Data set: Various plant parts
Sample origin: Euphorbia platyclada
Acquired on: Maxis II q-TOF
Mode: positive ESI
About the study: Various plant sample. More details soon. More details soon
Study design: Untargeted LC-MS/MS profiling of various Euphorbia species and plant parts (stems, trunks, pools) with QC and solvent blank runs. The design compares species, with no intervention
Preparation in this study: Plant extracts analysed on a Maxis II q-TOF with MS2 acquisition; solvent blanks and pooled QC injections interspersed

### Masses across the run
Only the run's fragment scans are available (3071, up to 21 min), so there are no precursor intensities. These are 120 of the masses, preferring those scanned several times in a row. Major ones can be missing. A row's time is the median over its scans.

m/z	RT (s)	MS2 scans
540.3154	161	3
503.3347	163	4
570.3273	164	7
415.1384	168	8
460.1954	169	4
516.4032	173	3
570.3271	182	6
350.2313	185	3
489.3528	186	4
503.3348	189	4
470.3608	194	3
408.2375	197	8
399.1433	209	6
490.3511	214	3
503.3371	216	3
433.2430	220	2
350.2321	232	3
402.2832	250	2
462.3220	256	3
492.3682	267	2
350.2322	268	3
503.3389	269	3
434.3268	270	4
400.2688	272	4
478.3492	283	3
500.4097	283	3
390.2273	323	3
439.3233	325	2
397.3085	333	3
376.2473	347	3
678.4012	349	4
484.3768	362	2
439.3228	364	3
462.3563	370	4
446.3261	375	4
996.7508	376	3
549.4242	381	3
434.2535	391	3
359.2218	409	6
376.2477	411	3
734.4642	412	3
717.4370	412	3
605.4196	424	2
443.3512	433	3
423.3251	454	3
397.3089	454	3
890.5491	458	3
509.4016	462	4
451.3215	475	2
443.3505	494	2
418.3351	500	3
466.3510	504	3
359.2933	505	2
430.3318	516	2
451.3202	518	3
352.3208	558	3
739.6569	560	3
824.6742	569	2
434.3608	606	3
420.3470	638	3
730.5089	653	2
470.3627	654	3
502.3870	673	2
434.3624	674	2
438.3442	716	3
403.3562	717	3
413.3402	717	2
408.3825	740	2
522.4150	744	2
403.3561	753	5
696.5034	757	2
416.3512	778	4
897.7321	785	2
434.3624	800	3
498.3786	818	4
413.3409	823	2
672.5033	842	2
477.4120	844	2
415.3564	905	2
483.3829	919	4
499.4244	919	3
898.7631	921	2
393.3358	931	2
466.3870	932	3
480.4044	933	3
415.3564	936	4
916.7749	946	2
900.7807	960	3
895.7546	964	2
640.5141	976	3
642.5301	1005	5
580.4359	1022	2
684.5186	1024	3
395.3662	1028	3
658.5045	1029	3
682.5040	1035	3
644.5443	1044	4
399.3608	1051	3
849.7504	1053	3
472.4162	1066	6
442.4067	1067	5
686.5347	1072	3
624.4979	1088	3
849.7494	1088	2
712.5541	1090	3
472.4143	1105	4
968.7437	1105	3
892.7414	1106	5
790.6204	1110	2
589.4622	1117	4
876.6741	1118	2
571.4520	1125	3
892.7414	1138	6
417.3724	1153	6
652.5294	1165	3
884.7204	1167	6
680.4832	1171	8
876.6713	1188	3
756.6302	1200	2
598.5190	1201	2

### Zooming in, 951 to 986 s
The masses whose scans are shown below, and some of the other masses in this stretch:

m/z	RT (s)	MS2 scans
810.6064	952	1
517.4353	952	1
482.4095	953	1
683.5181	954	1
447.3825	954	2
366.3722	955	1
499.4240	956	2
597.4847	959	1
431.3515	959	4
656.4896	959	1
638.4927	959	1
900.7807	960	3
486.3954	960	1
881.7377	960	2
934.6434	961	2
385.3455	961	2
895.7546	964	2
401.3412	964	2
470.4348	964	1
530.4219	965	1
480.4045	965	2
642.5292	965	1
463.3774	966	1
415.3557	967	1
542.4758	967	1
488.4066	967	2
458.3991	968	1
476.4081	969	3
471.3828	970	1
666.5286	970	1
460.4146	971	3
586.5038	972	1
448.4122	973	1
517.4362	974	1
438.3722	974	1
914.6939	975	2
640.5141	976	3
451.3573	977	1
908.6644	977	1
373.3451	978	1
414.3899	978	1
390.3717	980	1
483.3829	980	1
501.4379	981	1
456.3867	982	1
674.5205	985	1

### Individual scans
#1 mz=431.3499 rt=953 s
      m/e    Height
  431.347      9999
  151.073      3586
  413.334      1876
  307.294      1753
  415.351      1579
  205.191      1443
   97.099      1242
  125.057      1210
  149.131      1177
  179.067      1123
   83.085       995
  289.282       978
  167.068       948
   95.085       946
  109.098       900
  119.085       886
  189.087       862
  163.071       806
C26H48NaO3+; most likely C26H48O3 as [M+Na]+. No structure assigned. Another ion of the same compound would help confirm this.
Fragment ions: 431.347 precursor | 413.334 C26H46NaO2+ loss of H2O | 307.294 C19H40NaO+ | 189.087 C10H14NaO2+ | 179.067 C8H12NaO3+ | 167.068 C7H12NaO3+ | 163.071 C8H12NaO2+ | 125.057 C5H10NaO2+ | 119.085 C9H11+ | 97.099 C7H13+ | 95.085 C7H11+ | 83.085 C6H11+

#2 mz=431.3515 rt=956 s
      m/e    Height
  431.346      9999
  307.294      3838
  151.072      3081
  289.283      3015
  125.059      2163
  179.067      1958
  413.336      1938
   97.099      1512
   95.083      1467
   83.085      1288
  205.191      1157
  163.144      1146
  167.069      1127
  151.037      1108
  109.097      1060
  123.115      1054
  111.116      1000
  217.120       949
C26H48NaO3+; most likely C26H48O3 as [M+Na]+. No structure assigned. Another ion of the same compound would help confirm this.
Fragment ions: 431.346 precursor | 413.336 C26H46NaO2+ loss of H2O | 307.294 C19H40NaO+ | 179.067 C8H12NaO3+ | 151.072 C7H12NaO2+ | 151.037 C6H8NaO3+ | 111.116 C8H15+ | 83.085 C6H11+

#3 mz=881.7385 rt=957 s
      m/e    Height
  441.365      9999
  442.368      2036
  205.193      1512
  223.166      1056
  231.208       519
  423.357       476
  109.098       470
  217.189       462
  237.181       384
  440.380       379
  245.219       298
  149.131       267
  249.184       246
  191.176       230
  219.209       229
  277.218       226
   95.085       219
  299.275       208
Ion formula probably C60H97O4+. A better scan would help confirm this. Some main peaks are unassigned, so the spectrum may be mixed.

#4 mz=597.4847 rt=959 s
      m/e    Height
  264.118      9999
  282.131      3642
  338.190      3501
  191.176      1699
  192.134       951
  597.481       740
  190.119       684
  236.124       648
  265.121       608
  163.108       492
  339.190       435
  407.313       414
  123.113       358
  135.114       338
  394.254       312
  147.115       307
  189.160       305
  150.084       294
Ion formula probably C34H65N2O6+. Some main peaks are unassigned, so the spectrum may be mixed.

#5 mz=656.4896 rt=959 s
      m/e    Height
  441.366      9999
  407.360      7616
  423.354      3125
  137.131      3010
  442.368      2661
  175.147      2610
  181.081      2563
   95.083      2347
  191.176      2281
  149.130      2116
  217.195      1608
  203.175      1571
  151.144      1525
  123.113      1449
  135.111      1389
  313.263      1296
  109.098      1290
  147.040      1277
Ion formula probably C40H66NO6+. Some main peaks are unassigned, so the spectrum may be mixed.

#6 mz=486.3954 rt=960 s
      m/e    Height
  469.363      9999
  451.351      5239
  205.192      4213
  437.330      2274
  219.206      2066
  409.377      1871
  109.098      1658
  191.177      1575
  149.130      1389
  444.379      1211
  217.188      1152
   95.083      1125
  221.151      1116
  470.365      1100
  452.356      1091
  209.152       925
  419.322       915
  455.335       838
Ion formula probably C31H52NO3+.
Fragment ions: 469.363 C31H49O3+ loss of NH3 | 451.351 C31H47O2+ loss of H2O + NH3 | 444.379 C29H50NO2+ loss of C2H2O | 409.377 C30H49+ loss of CH3NO3 | 221.151 C14H21O2+ | 209.152 C13H21O2+

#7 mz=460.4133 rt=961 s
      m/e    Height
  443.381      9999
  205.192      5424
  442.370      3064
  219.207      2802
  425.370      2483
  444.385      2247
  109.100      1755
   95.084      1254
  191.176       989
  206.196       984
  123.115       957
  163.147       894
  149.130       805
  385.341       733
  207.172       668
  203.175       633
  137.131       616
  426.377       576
Composition C30H54NO2+; not identified further. A better scan would help confirm this.

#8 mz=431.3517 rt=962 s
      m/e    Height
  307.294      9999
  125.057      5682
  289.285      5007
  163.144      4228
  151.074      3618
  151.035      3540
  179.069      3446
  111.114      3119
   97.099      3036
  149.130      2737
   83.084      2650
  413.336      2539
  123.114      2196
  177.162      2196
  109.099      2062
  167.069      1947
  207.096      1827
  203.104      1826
Low-mass fragments fit 83.084 C6H11+.

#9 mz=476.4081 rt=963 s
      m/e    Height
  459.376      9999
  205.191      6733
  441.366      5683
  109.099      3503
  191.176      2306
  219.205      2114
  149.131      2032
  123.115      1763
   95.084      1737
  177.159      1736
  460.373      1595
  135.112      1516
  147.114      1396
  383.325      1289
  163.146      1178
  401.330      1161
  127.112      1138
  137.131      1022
Ion formula probably C30H54NO3+. Another ion of the same compound would help confirm this.

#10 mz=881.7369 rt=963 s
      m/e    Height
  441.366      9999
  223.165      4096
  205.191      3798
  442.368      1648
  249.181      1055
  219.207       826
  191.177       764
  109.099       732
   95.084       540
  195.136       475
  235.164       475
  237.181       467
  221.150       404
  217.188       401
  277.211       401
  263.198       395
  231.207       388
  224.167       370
Ion formula probably C60H97O4+. A better scan would help confirm this. Some main peaks are unassigned, so the spectrum may be mixed.

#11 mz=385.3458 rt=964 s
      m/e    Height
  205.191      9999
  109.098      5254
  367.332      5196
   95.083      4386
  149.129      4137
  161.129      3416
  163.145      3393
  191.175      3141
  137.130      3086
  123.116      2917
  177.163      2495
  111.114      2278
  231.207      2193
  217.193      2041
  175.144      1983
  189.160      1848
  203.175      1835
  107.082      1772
Precursor loses H2O to 367.332. Formula candidates: C25H46NaO+, score 0.09.

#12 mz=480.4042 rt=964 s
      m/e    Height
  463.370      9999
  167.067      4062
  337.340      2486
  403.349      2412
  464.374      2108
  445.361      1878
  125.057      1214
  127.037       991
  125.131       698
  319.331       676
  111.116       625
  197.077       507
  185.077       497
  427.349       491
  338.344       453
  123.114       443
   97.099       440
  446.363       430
Ion formula probably C29H54NO4+. A better scan would help confirm this. Some main peaks are unassigned, so the spectrum may be mixed.

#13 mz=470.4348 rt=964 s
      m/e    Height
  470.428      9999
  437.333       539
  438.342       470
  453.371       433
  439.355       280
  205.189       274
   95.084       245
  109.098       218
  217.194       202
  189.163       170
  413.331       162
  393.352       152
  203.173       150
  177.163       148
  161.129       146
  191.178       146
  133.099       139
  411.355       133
Unknown.

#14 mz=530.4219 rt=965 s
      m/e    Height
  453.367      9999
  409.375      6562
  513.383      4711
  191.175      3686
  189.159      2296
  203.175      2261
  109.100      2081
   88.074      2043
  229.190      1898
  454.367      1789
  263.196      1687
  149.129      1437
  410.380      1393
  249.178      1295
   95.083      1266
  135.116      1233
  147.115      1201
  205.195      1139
Ion formula probably C33H56NO4+.

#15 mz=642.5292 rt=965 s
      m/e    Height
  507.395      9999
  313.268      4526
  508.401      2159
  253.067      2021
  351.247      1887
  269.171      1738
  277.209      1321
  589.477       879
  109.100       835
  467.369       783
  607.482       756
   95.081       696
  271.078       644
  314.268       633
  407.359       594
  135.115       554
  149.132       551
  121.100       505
Ion formula probably C37H72NO7+. A better scan would help confirm this. Some main peaks are unassigned, so the spectrum may be mixed.

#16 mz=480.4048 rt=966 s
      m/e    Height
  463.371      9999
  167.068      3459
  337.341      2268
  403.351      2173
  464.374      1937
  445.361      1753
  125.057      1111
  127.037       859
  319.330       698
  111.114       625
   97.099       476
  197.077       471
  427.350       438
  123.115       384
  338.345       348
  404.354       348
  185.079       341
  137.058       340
Ion formula probably C29H54NO4+. A better scan would help confirm this.

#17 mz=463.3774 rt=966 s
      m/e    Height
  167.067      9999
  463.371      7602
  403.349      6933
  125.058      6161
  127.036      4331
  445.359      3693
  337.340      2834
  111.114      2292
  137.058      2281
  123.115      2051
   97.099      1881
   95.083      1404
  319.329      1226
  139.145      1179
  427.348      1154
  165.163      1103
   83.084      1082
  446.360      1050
Low-mass fragments fit 97.099 C7H13+, 83.084 C6H11+.

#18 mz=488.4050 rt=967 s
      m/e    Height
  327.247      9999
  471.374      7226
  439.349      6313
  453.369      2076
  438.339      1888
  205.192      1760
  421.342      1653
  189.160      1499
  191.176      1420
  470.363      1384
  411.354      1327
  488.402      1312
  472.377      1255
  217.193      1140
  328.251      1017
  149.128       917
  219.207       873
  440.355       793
Composition C31H54NO3+; not identified further. A better scan would help confirm this. Some main peaks are unassigned, so the spectrum may be mixed.

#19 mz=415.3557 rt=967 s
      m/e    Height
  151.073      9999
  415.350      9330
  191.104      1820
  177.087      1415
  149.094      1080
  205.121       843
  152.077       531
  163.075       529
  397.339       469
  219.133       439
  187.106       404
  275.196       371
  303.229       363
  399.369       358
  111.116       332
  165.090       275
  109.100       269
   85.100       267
Formula candidates: C23H47N2O4+, score 0.22.

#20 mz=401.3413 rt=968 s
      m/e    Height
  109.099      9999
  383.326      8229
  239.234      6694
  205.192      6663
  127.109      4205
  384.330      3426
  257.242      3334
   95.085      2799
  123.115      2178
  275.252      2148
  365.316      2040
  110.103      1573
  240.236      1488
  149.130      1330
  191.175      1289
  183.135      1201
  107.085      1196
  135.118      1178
Formula candidates: C27H45O2+, score 0.60. Assuming C27H45O2+: fragment formulas: 383.326 C27H43O+, 365.316 C27H41+, 239.234 C16H31O+, 135.118 C10H15+, 109.099 C8H13+, 107.085 C8H11+, 95.085 C7H11+.

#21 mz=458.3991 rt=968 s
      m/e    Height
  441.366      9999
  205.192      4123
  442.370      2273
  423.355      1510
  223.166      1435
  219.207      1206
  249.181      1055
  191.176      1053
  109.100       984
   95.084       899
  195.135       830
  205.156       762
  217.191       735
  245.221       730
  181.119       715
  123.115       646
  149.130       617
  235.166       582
C30H52NO2+; most likely C30H48O2 as [M+NH4]+. No structure assigned.

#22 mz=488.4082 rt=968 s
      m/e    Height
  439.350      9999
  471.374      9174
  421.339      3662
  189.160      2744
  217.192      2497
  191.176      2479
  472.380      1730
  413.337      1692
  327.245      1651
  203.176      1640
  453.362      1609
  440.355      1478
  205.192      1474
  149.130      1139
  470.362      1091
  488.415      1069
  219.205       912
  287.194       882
Composition C31H54NO3+; not identified further. A better scan would help confirm this. Some main peaks are unassigned, so the spectrum may be mixed.

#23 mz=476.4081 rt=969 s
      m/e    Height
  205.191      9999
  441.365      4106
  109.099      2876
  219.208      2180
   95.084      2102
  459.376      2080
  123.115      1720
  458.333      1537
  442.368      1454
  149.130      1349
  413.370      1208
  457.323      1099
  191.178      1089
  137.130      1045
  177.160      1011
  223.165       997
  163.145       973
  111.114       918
Ion formula probably C30H54NO3+. Another ion of the same compound would help confirm this. Some main peaks are unassigned, so the spectrum may be mixed.

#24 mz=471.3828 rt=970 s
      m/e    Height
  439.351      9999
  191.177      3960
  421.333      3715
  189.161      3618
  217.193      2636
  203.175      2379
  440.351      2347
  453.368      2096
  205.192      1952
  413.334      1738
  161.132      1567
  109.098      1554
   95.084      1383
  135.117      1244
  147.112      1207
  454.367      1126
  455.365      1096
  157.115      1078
Composition C31H51O3+; not identified further. Another ion of the same compound would help confirm this.
Fragment ions: 453.368 C31H49O2+ loss of H2O | 439.351 C30H47O2+ loss of CH4O | 135.117 C10H15+ | 95.084 C7H11+

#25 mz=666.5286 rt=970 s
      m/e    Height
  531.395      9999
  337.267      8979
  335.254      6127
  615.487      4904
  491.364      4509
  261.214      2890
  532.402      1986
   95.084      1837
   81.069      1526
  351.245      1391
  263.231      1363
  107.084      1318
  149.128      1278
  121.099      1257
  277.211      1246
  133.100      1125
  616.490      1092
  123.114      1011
Ion formula probably C39H72NO7+. A better scan would help confirm this. Some main peaks are unassigned, so the spectrum may be mixed.

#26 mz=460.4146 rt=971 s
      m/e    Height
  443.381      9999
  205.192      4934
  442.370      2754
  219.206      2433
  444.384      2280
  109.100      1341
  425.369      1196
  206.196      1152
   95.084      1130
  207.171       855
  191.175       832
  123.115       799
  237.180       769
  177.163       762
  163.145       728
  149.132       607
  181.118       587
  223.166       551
C30H54NO2+; most likely C30H50O2 as [M+NH4]+. No structure assigned. Some main peaks are unassigned, so the spectrum may be mixed.

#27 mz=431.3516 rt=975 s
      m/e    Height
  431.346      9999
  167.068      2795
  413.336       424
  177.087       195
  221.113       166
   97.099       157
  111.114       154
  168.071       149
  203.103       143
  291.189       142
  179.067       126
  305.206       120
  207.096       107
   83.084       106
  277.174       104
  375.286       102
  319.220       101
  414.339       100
Ion formula probably C28H47O3+. A better scan would help confirm this.

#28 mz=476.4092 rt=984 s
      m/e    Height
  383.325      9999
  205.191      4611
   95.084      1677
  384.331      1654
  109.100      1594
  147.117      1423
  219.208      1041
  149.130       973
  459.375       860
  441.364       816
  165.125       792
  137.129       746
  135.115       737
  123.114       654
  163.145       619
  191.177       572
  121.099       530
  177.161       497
Ion formula probably C30H54NO3+. Some main peaks are unassigned, so the spectrum may be mixed.

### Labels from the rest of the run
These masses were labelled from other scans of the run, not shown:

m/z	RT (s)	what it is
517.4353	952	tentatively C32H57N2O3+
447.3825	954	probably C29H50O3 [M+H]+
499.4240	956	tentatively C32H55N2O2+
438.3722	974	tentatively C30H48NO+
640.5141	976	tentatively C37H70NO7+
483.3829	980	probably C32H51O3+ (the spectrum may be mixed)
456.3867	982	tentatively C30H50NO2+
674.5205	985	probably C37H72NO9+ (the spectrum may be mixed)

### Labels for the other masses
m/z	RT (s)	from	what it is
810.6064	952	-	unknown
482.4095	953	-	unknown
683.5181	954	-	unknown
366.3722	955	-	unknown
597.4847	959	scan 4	tentatively C34H65N2O6+ (the spectrum may be mixed)
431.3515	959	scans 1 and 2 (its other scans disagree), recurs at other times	probably C26H48O3 [M+Na]+ (perhaps background, or a peak's tail)
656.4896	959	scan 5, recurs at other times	tentatively C40H66NO6+ (the spectrum may be mixed) (perhaps background, or a peak's tail)
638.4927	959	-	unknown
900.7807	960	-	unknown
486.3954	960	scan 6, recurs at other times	tentatively C31H52NO3+ (perhaps background, or a peak's tail)
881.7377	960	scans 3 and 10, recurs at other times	tentatively C60H97O4+ (the spectrum may be mixed) (perhaps background, or a peak's tail)
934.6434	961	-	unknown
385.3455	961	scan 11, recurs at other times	unknown (perhaps background, or a peak's tail)
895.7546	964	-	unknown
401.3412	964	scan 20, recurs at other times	unknown (perhaps background, or a peak's tail)
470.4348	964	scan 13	unknown
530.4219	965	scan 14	tentatively C33H56NO4+
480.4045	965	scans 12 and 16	tentatively C29H54NO4+ (the spectrum may be mixed)
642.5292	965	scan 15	tentatively C37H72NO7+ (the spectrum may be mixed)
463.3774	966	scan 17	unknown
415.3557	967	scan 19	unknown
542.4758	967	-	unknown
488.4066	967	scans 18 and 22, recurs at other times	probably C31H54NO3+ (the spectrum may be mixed) (perhaps background, or a peak's tail)
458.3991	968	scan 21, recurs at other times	probably C30H48O2 [M+NH4]+ (perhaps background, or a peak's tail)
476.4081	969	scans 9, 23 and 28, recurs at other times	tentatively C30H54NO3+ (perhaps background, or a peak's tail)
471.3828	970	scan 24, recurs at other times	probably C31H51O3+ (perhaps background, or a peak's tail)
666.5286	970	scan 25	tentatively C39H72NO7+ (the spectrum may be mixed)
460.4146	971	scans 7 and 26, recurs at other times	probably C30H50O2 [M+NH4]+ (the spectrum may be mixed) (perhaps background, or a peak's tail)
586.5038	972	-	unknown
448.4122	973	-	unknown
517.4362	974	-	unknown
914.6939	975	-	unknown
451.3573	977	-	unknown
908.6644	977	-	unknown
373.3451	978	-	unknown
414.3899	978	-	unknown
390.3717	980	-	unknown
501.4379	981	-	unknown